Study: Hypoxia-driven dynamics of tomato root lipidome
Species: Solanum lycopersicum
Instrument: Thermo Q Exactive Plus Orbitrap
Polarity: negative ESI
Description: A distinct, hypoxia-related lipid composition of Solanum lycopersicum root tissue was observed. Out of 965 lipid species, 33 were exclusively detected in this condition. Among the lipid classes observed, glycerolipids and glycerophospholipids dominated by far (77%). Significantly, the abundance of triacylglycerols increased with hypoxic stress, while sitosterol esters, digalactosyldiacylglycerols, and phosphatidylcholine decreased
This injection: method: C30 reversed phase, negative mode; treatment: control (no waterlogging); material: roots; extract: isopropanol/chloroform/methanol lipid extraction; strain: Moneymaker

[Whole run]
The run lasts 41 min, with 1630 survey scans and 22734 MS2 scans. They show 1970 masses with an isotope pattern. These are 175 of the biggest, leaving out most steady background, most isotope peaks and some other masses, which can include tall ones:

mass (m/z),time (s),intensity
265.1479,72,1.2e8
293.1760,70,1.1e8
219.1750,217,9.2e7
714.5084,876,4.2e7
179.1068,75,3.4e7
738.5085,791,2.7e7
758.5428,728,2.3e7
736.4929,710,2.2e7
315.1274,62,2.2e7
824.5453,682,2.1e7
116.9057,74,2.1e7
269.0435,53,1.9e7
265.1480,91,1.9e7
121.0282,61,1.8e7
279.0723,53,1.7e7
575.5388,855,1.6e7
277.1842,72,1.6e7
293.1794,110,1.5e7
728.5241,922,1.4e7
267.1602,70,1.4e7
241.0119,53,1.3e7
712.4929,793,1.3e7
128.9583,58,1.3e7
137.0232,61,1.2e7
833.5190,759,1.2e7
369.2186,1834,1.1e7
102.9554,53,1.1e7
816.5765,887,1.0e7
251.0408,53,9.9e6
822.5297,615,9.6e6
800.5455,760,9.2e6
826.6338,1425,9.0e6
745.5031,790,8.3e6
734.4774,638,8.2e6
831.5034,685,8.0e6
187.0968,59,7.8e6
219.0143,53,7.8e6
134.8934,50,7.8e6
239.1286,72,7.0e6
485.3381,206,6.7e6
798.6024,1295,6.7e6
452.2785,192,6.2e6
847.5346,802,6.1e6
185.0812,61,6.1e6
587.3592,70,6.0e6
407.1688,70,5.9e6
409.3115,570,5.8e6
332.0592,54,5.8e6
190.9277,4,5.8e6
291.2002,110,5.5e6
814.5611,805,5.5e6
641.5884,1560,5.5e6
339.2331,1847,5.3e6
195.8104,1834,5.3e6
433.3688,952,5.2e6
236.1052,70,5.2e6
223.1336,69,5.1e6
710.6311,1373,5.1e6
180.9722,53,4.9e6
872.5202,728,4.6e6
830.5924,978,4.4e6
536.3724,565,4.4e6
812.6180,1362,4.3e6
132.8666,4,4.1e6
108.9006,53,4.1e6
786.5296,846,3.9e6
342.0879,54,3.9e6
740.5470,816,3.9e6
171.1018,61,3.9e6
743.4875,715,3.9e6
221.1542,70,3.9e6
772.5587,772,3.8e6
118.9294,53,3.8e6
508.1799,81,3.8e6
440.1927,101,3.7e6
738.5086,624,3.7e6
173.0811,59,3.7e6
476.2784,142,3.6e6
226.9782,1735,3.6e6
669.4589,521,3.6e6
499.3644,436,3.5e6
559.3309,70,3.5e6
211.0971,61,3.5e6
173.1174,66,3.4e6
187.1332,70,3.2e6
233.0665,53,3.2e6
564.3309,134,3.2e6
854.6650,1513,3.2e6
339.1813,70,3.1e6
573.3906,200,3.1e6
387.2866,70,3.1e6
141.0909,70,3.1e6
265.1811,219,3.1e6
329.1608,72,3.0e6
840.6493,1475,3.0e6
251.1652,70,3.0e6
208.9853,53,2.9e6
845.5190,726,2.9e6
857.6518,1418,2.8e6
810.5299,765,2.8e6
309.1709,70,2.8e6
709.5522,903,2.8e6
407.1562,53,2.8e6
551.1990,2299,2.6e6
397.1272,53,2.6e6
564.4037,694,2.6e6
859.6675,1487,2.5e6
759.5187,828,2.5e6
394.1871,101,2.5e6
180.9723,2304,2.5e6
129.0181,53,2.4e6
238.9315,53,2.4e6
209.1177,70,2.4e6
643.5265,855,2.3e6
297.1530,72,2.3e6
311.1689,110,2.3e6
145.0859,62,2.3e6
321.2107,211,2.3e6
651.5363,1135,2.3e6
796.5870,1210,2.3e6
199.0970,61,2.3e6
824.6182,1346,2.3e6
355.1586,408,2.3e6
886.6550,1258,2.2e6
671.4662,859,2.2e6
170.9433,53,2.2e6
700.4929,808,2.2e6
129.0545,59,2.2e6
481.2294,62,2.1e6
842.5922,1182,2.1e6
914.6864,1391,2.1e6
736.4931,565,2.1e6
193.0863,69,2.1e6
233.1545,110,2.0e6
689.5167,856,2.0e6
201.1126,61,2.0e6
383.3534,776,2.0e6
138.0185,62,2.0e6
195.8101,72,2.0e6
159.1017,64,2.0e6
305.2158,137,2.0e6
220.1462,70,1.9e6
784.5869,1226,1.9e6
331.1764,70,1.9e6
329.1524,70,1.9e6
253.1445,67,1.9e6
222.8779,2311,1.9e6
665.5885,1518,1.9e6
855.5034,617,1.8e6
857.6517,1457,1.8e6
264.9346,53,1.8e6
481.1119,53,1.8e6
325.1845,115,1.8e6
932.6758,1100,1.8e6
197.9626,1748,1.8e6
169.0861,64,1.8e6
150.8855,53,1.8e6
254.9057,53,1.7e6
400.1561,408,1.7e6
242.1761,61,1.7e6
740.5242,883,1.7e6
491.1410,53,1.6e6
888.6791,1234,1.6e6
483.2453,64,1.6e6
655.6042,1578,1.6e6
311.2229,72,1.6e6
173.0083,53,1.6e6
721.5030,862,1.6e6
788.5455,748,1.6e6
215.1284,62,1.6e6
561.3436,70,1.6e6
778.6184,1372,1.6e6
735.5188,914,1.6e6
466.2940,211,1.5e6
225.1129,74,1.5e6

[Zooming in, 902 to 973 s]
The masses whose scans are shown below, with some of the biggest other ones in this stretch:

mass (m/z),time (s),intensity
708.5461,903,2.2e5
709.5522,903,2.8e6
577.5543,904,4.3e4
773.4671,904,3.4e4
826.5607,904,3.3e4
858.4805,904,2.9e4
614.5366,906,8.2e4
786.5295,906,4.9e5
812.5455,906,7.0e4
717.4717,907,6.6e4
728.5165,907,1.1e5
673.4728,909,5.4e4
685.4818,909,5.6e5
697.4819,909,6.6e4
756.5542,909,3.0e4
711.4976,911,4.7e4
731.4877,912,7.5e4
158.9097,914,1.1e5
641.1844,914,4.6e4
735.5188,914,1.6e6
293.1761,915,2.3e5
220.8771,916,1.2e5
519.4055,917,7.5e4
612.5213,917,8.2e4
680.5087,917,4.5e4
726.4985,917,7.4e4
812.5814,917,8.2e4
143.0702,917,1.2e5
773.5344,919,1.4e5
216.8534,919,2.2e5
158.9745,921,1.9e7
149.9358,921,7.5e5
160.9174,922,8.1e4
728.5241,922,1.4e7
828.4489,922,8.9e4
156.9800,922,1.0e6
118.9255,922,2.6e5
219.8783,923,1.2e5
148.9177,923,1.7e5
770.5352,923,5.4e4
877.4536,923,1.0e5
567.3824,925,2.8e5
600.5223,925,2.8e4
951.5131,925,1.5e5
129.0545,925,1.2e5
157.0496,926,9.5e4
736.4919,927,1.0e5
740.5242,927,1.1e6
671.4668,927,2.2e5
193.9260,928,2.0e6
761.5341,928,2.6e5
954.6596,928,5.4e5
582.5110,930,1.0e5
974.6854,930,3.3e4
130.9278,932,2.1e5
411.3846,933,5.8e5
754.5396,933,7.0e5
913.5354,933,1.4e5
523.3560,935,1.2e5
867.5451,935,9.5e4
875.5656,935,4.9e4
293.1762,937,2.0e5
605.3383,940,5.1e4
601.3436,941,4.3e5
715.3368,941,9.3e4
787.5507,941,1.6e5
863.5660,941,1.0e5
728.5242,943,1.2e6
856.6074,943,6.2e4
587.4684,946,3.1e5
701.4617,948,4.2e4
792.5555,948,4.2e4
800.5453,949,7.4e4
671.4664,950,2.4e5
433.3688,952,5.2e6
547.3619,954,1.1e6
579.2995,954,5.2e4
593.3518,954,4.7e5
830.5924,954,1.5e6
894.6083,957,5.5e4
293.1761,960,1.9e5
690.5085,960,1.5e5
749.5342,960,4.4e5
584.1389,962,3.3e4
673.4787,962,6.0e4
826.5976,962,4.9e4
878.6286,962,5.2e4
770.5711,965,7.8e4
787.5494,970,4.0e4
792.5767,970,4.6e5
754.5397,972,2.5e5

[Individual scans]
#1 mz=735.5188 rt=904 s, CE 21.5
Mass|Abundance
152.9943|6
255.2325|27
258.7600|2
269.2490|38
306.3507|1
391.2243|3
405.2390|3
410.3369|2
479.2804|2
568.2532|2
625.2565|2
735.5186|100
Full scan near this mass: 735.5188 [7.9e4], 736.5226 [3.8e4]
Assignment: C39H76O10P-; most likely C39H77O10P as [M-H]-. No structure assigned.
Assigned peaks:
  m/z 735.5186 C39H76O10P- (precursor)
  m/z 269.2490 C17H33O2-
  m/z 255.2325 C16H31O2-

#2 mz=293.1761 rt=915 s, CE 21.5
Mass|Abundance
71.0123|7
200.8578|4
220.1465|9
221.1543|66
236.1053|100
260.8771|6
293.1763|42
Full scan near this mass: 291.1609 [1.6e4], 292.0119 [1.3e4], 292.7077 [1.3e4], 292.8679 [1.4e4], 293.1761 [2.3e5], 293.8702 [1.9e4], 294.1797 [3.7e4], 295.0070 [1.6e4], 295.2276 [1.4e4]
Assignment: The ion is C17H25O4-.
Assigned peaks:
  m/z 293.1763 C17H25O4- (precursor)
  m/z 236.1053 C13H16O4-•
  m/z 221.1543 C14H21O2-

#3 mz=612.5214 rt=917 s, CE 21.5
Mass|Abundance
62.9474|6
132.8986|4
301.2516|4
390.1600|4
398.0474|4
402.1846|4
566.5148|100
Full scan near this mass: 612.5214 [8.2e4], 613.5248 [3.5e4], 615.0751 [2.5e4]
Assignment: The ion is C36H70NO6-.
Assigned peaks:
  m/z 566.5148 C35H68NO4-

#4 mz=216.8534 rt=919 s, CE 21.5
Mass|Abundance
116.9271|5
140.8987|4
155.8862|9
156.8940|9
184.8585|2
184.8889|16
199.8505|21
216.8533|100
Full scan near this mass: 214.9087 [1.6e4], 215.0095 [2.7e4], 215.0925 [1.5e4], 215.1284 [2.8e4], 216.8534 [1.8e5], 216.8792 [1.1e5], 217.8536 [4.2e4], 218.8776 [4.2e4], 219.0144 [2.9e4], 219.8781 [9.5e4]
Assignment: Reads as inorganic or metal-containing ion.

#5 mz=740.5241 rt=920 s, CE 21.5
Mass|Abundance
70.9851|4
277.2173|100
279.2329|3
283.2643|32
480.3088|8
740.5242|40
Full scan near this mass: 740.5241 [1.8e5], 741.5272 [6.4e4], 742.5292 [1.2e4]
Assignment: Level 3: PE 18:0_18:3 | C41H76NO8P | [M-H]-.
Assigned peaks:
  m/z 740.5242 C41H75NO8P- (precursor)
  m/z 480.3088 C23H47NO7P-
  m/z 283.2643 C18H35O2-
  m/z 277.2173 C18H29O2-

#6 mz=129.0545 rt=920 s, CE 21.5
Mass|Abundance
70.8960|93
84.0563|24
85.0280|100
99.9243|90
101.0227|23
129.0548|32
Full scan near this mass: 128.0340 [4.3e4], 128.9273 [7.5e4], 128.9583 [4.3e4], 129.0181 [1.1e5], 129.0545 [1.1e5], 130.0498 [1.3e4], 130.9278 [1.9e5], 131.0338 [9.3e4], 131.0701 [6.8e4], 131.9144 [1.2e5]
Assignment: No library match. Formula: undetermined. The spectrum may be mixed.

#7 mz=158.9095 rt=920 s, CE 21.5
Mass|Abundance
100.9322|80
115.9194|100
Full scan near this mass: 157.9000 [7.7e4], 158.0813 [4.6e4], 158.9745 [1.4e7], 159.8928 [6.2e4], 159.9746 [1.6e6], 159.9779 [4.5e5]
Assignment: Reads as inorganic or metal-containing ion. The spectrum may be mixed.

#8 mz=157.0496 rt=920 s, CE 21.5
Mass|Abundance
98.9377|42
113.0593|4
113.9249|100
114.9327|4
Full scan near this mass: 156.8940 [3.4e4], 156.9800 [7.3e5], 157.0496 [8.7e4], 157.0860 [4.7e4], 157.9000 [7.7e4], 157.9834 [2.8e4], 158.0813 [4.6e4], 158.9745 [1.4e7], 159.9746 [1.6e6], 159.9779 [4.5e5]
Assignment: Reads as inorganic or metal-containing ion. The spectrum may be mixed.

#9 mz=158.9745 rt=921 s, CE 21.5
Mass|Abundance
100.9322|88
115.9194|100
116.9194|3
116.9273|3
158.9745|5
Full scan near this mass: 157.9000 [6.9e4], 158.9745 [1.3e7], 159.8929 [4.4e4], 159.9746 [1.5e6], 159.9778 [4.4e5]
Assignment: Reads as inorganic or metal-containing ion.

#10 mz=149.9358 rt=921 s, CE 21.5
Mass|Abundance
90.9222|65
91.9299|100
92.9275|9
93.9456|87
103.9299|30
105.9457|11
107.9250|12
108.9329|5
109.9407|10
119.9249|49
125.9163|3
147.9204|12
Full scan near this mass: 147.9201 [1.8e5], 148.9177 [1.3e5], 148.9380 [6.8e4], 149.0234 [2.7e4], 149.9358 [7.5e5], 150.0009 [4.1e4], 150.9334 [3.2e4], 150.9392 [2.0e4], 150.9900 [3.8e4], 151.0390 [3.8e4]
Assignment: Reads as inorganic or metal-containing ion.

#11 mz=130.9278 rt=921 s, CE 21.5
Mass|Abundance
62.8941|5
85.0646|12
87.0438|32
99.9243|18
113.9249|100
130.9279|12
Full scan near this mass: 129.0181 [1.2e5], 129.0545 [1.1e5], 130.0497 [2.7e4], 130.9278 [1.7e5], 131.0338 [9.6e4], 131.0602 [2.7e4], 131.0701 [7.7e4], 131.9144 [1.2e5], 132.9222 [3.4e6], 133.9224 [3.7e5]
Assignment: Reads as inorganic or metal-containing ion. The spectrum may be mixed.

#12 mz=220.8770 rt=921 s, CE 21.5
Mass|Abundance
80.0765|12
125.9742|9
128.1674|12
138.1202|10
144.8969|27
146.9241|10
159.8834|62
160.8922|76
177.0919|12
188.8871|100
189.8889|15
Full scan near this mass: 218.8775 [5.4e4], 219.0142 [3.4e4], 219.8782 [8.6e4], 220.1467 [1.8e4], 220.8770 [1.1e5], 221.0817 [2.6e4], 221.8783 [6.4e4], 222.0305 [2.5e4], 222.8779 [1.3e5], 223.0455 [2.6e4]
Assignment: Reads as inorganic or metal-containing ion.

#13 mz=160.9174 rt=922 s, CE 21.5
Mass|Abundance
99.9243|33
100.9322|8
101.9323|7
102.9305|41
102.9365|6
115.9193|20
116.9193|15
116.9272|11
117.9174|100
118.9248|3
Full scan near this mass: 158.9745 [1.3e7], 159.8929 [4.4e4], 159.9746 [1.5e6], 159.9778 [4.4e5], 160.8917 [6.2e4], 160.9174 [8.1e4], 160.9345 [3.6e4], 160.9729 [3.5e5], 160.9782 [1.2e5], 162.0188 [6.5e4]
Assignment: Reads as inorganic or metal-containing ion. The spectrum may be mixed.

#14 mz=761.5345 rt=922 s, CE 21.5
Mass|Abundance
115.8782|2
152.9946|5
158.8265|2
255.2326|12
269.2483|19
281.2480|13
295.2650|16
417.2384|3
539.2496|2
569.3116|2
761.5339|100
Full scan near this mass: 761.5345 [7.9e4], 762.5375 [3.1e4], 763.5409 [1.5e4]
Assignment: PG 35:1, C41H79O10P, [M-H]-; phosphatidylglycerol (or its isomer BMP) by its class-specific fragments.
Assigned peaks:
  m/z 761.5339 C41H78O10P- (precursor)
  m/z 295.2650 C19H35O2-
  m/z 281.2480 C18H33O2-
  m/z 269.2483 C17H33O2-
  m/z 255.2326 C16H31O2-

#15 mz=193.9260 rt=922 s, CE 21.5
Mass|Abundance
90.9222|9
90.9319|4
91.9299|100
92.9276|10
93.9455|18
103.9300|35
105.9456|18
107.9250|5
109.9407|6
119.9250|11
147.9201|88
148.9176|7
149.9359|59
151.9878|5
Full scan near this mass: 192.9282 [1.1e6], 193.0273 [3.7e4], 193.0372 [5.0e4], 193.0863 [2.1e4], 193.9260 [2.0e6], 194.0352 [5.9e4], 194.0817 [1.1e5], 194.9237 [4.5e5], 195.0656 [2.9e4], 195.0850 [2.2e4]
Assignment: Reads as inorganic or metal-containing ion.

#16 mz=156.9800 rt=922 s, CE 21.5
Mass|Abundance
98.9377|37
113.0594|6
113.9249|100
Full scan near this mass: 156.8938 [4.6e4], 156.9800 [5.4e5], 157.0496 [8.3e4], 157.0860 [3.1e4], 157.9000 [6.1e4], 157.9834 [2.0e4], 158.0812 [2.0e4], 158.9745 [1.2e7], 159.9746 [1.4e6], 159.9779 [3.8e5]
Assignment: Reads as inorganic or metal-containing ion.

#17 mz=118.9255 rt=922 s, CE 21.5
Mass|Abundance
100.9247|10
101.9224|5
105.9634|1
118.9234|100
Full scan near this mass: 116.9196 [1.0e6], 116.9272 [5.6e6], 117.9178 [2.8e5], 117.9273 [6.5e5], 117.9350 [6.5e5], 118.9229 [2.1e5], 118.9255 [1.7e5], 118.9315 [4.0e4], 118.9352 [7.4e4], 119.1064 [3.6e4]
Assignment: Reads as inorganic or metal-containing ion. A better scan would help confirm this. The spectrum may be mixed.

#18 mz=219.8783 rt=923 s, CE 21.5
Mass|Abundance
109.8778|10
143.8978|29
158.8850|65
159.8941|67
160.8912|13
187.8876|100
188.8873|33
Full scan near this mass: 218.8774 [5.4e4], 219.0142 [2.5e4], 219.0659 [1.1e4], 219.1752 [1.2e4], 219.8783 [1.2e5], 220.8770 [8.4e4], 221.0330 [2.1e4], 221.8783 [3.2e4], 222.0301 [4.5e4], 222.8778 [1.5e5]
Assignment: Reads as inorganic or metal-containing ion.

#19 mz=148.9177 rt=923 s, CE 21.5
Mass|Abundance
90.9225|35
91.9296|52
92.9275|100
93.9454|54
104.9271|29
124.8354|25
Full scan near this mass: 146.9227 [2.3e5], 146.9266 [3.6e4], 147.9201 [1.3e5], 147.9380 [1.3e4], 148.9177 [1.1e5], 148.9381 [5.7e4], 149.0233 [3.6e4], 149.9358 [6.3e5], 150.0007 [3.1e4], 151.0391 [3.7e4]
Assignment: Reads as inorganic or metal-containing ion.

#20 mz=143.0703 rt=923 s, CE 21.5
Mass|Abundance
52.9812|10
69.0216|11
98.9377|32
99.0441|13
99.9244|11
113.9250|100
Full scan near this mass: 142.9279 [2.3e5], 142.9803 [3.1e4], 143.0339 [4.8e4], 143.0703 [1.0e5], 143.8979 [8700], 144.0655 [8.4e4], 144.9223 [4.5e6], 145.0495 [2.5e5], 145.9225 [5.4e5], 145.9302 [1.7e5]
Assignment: Reads as inorganic or metal-containing ion. A better scan would help confirm this. The spectrum may be mixed.

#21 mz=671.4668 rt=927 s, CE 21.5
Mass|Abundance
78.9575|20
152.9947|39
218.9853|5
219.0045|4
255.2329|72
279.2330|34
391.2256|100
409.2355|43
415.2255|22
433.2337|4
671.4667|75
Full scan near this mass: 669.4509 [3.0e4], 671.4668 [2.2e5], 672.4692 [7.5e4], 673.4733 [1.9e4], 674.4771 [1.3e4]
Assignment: Lipid: PA 16:0_18:2 (C37H69O8P, [M-H]-).
Assigned peaks:
  m/z 671.4667 C37H68O8P- (precursor)
  m/z 415.2255 C21H36O6P-
  m/z 409.2355 C19H38O7P-
  m/z 391.2256 C19H36O6P-
  m/z 279.2330 C18H31O2-
  m/z 255.2329 C16H31O2-

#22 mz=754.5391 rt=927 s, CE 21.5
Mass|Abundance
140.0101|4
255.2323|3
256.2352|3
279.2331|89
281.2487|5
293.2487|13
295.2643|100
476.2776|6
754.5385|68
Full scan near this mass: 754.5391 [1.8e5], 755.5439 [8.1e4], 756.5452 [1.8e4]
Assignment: Level 3: PE 18:2_19:1 | C42H78NO8P | [M-H]-. Double-bond positions are not determined.
Assigned peaks:
  m/z 754.5385 C42H77NO8P- (precursor)
  m/z 476.2776 C23H43NO7P-
  m/z 295.2643 C19H35O2-
  m/z 293.2487 C19H33O2-
  m/z 281.2487 C18H33O2-
  m/z 279.2331 C18H31O2-

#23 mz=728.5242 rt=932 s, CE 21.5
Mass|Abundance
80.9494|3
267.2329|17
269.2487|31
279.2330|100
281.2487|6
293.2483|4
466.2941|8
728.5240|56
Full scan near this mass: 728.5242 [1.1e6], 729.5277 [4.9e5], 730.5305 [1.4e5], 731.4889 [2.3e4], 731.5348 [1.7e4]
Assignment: [M-H]- of PE 17:0_18:2, C40H76NO8P (rule-based lipid annotation). Chain lengths come from the fragments; sn-positions and double-bond positions are open.
Assigned peaks:
  m/z 728.5240 C40H75NO8P- (precursor)
  m/z 466.2941 C22H45NO7P-
  m/z 281.2487 C18H33O2-
  m/z 279.2330 C18H31O2-
  m/z 269.2487 C17H33O2-
  m/z 267.2329 C17H31O2-

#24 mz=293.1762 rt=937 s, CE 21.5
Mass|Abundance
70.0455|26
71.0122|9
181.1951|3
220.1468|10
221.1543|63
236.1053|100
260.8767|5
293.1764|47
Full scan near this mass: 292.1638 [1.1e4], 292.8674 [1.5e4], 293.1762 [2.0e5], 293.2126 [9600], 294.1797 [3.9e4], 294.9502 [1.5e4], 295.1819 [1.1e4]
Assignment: C17H25O4-; most likely C17H26O4 as [M-H]-. No structure assigned.
Structure candidates for C17H26O4 [M-H]-, most likely first:
  CC(C)(C)C1=CC(O)(CCC(=O)O)C=C(C(C)(C)C)C1=O (37%)
  CCOC(=O)C1=CC(O)(C(C)(C)C)C(=O)C(C(C)(C)C)=C1 (4%)
  (3,5-ditert-butyl-4-hydroxyphenyl) 3-hydroxypropanoate, CC(C)(C)c1cc(OC(=O)CCO)cc(C(C)(C)C)c1O (4%)
  not listed (55%)
Assigned peaks:
  m/z 293.1764 C17H25O4- (precursor)
  m/z 236.1053 C13H16O4-•
  m/z 221.1543 C14H21O2-

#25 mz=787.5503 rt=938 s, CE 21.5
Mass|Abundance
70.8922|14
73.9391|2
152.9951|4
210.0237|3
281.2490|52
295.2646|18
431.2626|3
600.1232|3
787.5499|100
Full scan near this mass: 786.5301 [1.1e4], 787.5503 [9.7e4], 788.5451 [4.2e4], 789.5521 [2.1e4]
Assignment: Fragments are those of a phosphatidylglycerol (or its isomer BMP). Mass fits PG 18:1_19:1, C43H81O10P, as [M-H]-.
Assigned peaks:
  m/z 787.5499 C43H80O10P- (precursor)
  m/z 295.2646 C19H35O2-
  m/z 281.2490 C18H33O2-
  m/z 152.9951 C3H6O5P-

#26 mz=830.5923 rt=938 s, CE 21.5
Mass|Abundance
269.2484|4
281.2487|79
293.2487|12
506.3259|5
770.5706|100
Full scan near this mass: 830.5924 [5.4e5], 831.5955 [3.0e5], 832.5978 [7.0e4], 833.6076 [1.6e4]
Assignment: Level 3: PC 18:1_18:1 | C44H84NO8P | [M+HCOO]-.
Assigned peaks:
  m/z 770.5706 C43H81NO8P-
  m/z 506.3259 C25H49NO7P-
  m/z 293.2487 C19H33O2-
  m/z 281.2487 C18H33O2-

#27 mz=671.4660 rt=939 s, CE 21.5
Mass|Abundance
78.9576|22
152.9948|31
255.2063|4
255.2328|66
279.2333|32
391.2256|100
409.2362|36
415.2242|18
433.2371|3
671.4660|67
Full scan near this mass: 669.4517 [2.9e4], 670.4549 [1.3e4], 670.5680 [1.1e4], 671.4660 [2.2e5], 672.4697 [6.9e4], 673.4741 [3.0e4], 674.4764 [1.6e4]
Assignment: Lipid: PA 16:0_18:2 (C37H69O8P, [M-H]-).
Assigned peaks:
  m/z 671.4660 C37H68O8P- (precursor)
  m/z 409.2362 C19H38O7P-
  m/z 391.2256 C19H36O6P-
  m/z 279.2333 C18H31O2-
  m/z 255.2328 C16H31O2-
  m/z 152.9948 C3H6O5P-

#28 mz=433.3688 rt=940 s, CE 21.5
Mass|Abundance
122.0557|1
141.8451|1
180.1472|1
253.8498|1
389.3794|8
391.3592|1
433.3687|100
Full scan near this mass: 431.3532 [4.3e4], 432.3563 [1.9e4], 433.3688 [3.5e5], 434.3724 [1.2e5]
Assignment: The ion is C28H49O3-.
Assigned peaks:
  m/z 433.3687 C28H49O3- (precursor)
  m/z 391.3592 C26H47O2-
  m/z 389.3794 C27H49O-

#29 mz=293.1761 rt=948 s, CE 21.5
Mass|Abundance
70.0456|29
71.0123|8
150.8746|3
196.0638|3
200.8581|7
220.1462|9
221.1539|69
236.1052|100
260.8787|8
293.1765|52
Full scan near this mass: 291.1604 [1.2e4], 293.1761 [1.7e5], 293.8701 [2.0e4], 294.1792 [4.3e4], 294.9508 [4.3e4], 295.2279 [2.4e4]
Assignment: C17H25O4-; most likely C17H26O4 as [M-H]-. No structure assigned.
Structure candidates for C17H26O4 [M-H]-, most likely first:
  CC(C)(C)C1=CC(O)(CCC(=O)O)C=C(C(C)(C)C)C1=O (36%)
  CCOC(=O)C1=CC(O)(C(C)(C)C)C(=O)C(C(C)(C)C)=C1 (4%)
  (3,5-ditert-butyl-4-hydroxyphenyl) 3-hydroxypropanoate, CC(C)(C)c1cc(OC(=O)CCO)cc(C(C)(C)C)c1O (4%)
  not listed (56%)
Assigned peaks:
  m/z 293.1765 C17H25O4- (precursor)
  m/z 236.1052 C13H16O4-•
  m/z 221.1539 C14H21O2-

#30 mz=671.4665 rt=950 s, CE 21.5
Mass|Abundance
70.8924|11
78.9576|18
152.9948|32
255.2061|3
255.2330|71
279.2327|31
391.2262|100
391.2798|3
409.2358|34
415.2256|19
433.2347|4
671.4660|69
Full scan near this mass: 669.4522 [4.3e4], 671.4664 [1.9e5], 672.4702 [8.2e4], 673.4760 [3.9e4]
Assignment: PA 16:0_18:2, C37H69O8P, [M-H]-; phosphatidic acid by its class-specific fragments.
Assigned peaks:
  m/z 671.4660 C37H68O8P- (precursor)
  m/z 415.2256 C21H36O6P-
  m/z 409.2358 C19H38O7P-
  m/z 391.2262 C19H36O6P-
  m/z 279.2327 C18H31O2-
  m/z 255.2330 C16H31O2-

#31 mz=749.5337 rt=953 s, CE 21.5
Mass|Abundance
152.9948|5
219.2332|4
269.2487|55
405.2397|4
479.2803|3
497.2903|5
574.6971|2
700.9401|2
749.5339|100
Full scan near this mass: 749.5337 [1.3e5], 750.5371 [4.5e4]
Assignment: The fragments point to phosphatidylglycerol (or its isomer BMP): PG 17:0_17:0, C40H79O10P, [M-H]-.
Assigned peaks:
  m/z 749.5339 C40H78O10P- (precursor)
  m/z 269.2487 C17H33O2-

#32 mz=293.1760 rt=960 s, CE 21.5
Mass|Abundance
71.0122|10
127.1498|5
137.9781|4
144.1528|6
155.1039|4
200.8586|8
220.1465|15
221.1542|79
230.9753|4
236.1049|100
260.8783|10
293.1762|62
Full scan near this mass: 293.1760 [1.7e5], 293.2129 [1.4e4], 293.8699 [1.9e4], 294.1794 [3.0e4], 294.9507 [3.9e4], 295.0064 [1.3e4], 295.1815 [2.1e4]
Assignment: C17H25O4-; most likely C17H26O4 as [M-H]-. No structure assigned.
Structure candidates for C17H26O4 [M-H]-, most likely first:
  CC(C)(C)C1=CC(O)(CCC(=O)O)C=C(C(C)(C)C)C1=O (37%)
  CCOC(=O)C1=CC(O)(C(C)(C)C)C(=O)C(C(C)(C)C)=C1 (4%)
  (3,5-ditert-butyl-4-hydroxyphenyl) 3-hydroxypropanoate, CC(C)(C)c1cc(OC(=O)CCO)cc(C(C)(C)C)c1O (4%)
  not listed (55%)
Assigned peaks:
  m/z 293.1762 C17H25O4- (precursor)
  m/z 236.1049 C13H16O4-•
  m/z 221.1542 C14H21O2-
  m/z 220.1465 C14H20O2-•
  m/z 127.1498 C9H19-

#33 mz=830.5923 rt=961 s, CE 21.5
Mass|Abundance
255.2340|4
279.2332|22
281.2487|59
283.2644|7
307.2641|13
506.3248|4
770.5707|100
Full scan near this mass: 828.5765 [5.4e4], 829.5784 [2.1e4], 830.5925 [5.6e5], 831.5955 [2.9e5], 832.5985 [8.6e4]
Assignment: PC 18:1_18:1, C44H84NO8P, [M+HCOO]-; phosphatidylcholine by its class-specific fragments. Double-bond positions are not determined.
Assigned peaks:
  m/z 770.5707 C43H81NO8P-
  m/z 307.2641 C20H35O2-
  m/z 283.2644 C18H35O2-
  m/z 281.2487 C18H33O2-
  m/z 279.2332 C18H31O2-

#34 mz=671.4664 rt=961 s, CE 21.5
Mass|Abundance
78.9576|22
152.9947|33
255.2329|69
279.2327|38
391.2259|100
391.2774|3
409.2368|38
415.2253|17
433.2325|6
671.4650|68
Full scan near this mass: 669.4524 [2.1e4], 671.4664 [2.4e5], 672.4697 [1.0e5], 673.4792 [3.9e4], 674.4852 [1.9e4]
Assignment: Lipid: PA 16:0_18:2 (C37H69O8P, [M-H]-).
Assigned peaks:
  m/z 671.4650 C37H68O8P- (precursor)
  m/z 415.2253 C21H36O6P-
  m/z 409.2368 C19H38O7P-
  m/z 391.2259 C19H36O6P-
  m/z 279.2327 C18H31O2-
  m/z 255.2329 C16H31O2-

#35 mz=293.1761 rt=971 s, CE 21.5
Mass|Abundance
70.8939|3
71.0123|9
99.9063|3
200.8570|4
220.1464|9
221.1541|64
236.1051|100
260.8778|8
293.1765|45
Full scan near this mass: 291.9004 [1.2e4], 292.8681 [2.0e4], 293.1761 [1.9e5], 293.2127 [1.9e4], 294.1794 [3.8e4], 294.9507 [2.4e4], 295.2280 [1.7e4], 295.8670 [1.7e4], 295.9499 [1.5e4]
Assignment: C17H25O4-; most likely C17H26O4 as [M-H]-. No structure assigned.
Structure candidates for C17H26O4 [M-H]-, most likely first:
  CC(C)(C)C1=CC(O)(CCC(=O)O)C=C(C(C)(C)C)C1=O (37%)
  CCOC(=O)C1=CC(O)(C(C)(C)C)C(=O)C(C(C)(C)C)=C1 (4%)
  (3,5-ditert-butyl-4-hydroxyphenyl) 3-hydroxypropanoate, CC(C)(C)c1cc(OC(=O)CCO)cc(C(C)(C)C)c1O (4%)
  not listed (55%)
Assigned peaks:
  m/z 293.1765 C17H25O4- (precursor)
  m/z 236.1051 C13H16O4-•
  m/z 221.1541 C14H21O2-

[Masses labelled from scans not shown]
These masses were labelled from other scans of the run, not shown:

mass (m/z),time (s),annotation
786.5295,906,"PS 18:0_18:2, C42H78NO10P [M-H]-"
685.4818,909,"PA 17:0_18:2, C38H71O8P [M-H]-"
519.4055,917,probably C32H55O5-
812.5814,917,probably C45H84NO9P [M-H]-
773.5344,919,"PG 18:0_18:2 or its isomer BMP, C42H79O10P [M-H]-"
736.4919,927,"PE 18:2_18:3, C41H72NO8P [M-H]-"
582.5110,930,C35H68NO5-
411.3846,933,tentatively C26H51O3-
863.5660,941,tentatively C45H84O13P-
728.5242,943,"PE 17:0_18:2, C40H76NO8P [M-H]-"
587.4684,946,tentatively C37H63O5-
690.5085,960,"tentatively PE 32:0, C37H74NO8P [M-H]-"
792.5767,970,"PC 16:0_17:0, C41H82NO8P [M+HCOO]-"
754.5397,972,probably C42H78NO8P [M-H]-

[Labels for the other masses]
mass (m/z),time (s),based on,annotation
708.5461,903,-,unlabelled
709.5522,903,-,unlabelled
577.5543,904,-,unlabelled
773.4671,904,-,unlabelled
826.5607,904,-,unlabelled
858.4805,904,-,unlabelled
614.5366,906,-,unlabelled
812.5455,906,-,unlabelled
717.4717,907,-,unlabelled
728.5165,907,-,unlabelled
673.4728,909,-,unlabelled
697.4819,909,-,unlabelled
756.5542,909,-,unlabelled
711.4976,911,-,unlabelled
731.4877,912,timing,probably [M+HCOO]- of the molecule that gives 685.4818 (PA 17:0_18:2)
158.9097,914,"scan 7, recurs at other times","probably an inorganic or metal-containing ion (perhaps background, or a peak's tail)"
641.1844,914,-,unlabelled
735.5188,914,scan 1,probably C39H77O10P [M-H]-
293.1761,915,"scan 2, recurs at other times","C17H25O4- (perhaps background, or a peak's tail)"
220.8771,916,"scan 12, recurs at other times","probably an inorganic or metal-containing ion (perhaps background, or a peak's tail)"
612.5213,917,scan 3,C36H70NO6-
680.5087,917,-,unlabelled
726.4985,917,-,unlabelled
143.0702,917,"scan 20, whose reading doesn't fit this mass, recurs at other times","unlabelled (perhaps background, or a peak's tail)"
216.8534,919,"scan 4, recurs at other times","probably an inorganic or metal-containing ion (perhaps background, or a peak's tail)"
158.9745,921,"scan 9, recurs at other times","probably an inorganic or metal-containing ion (perhaps background, or a peak's tail)"
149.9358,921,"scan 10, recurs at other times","probably an inorganic or metal-containing ion (perhaps background, or a peak's tail)"
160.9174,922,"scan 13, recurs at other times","probably an inorganic or metal-containing ion (perhaps background, or a peak's tail)"
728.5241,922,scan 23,"PE 17:0_18:2, C40H76NO8P [M-H]-"
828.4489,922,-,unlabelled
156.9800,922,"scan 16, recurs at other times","probably an inorganic or metal-containing ion (perhaps background, or a peak's tail)"
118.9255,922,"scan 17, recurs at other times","probably an inorganic or metal-containing ion (perhaps background, or a peak's tail)"
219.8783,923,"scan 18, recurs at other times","probably an inorganic or metal-containing ion (perhaps background, or a peak's tail)"
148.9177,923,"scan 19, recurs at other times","probably an inorganic or metal-containing ion (perhaps background, or a peak's tail)"
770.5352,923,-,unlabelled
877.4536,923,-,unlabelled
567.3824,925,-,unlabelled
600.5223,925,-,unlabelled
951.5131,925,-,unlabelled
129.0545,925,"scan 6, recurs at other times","unlabelled (perhaps background, or a peak's tail)"
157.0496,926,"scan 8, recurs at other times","probably an inorganic or metal-containing ion (perhaps background, or a peak's tail)"
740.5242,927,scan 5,"PE 18:0_18:3, C41H76NO8P [M-H]-"
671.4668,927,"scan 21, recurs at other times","PA 16:0_18:2, C37H69O8P [M-H]- (perhaps background, or a peak's tail)"
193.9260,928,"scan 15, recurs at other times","probably an inorganic or metal-containing ion (perhaps background, or a peak's tail)"
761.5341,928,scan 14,"PG 35:1 or its isomer BMP, C41H79O10P [M-H]-"
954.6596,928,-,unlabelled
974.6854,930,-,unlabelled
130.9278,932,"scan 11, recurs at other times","probably an inorganic or metal-containing ion (perhaps background, or a peak's tail)"
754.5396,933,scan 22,"PE 18:2_19:1, C42H78NO8P [M-H]-"
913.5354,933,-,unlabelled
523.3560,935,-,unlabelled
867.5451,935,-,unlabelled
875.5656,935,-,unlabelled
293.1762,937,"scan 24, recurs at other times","probably C17H26O4 [M-H]- (perhaps background, or a peak's tail)"
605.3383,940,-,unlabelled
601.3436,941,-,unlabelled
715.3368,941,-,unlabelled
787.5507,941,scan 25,"PG 18:1_19:1 or its isomer BMP, C43H81O10P [M-H]-"
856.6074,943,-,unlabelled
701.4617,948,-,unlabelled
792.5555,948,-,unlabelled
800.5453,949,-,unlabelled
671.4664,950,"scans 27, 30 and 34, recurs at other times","PA 16:0_18:2, C37H69O8P [M-H]- (perhaps background, or a peak's tail)"
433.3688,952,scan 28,C28H49O3-
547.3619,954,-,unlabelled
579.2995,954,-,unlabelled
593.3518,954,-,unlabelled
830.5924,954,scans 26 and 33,"PC 18:1_18:1, C44H84NO8P [M+HCOO]-"
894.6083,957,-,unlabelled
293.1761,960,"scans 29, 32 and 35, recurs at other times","probably C17H26O4 [M-H]- (perhaps background, or a peak's tail)"
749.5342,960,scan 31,"PG 17:0_17:0 or its isomer BMP, C40H79O10P [M-H]-"
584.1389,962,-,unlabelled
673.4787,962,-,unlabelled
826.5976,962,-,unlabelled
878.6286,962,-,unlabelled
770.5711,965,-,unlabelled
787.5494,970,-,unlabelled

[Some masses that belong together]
- At 909 s, 2 masses probably come from one molecule, PA 17:0_18:2 (C38H71O8P): 685.4818 [M-H]- and 731.4877 [M+HCOO]-.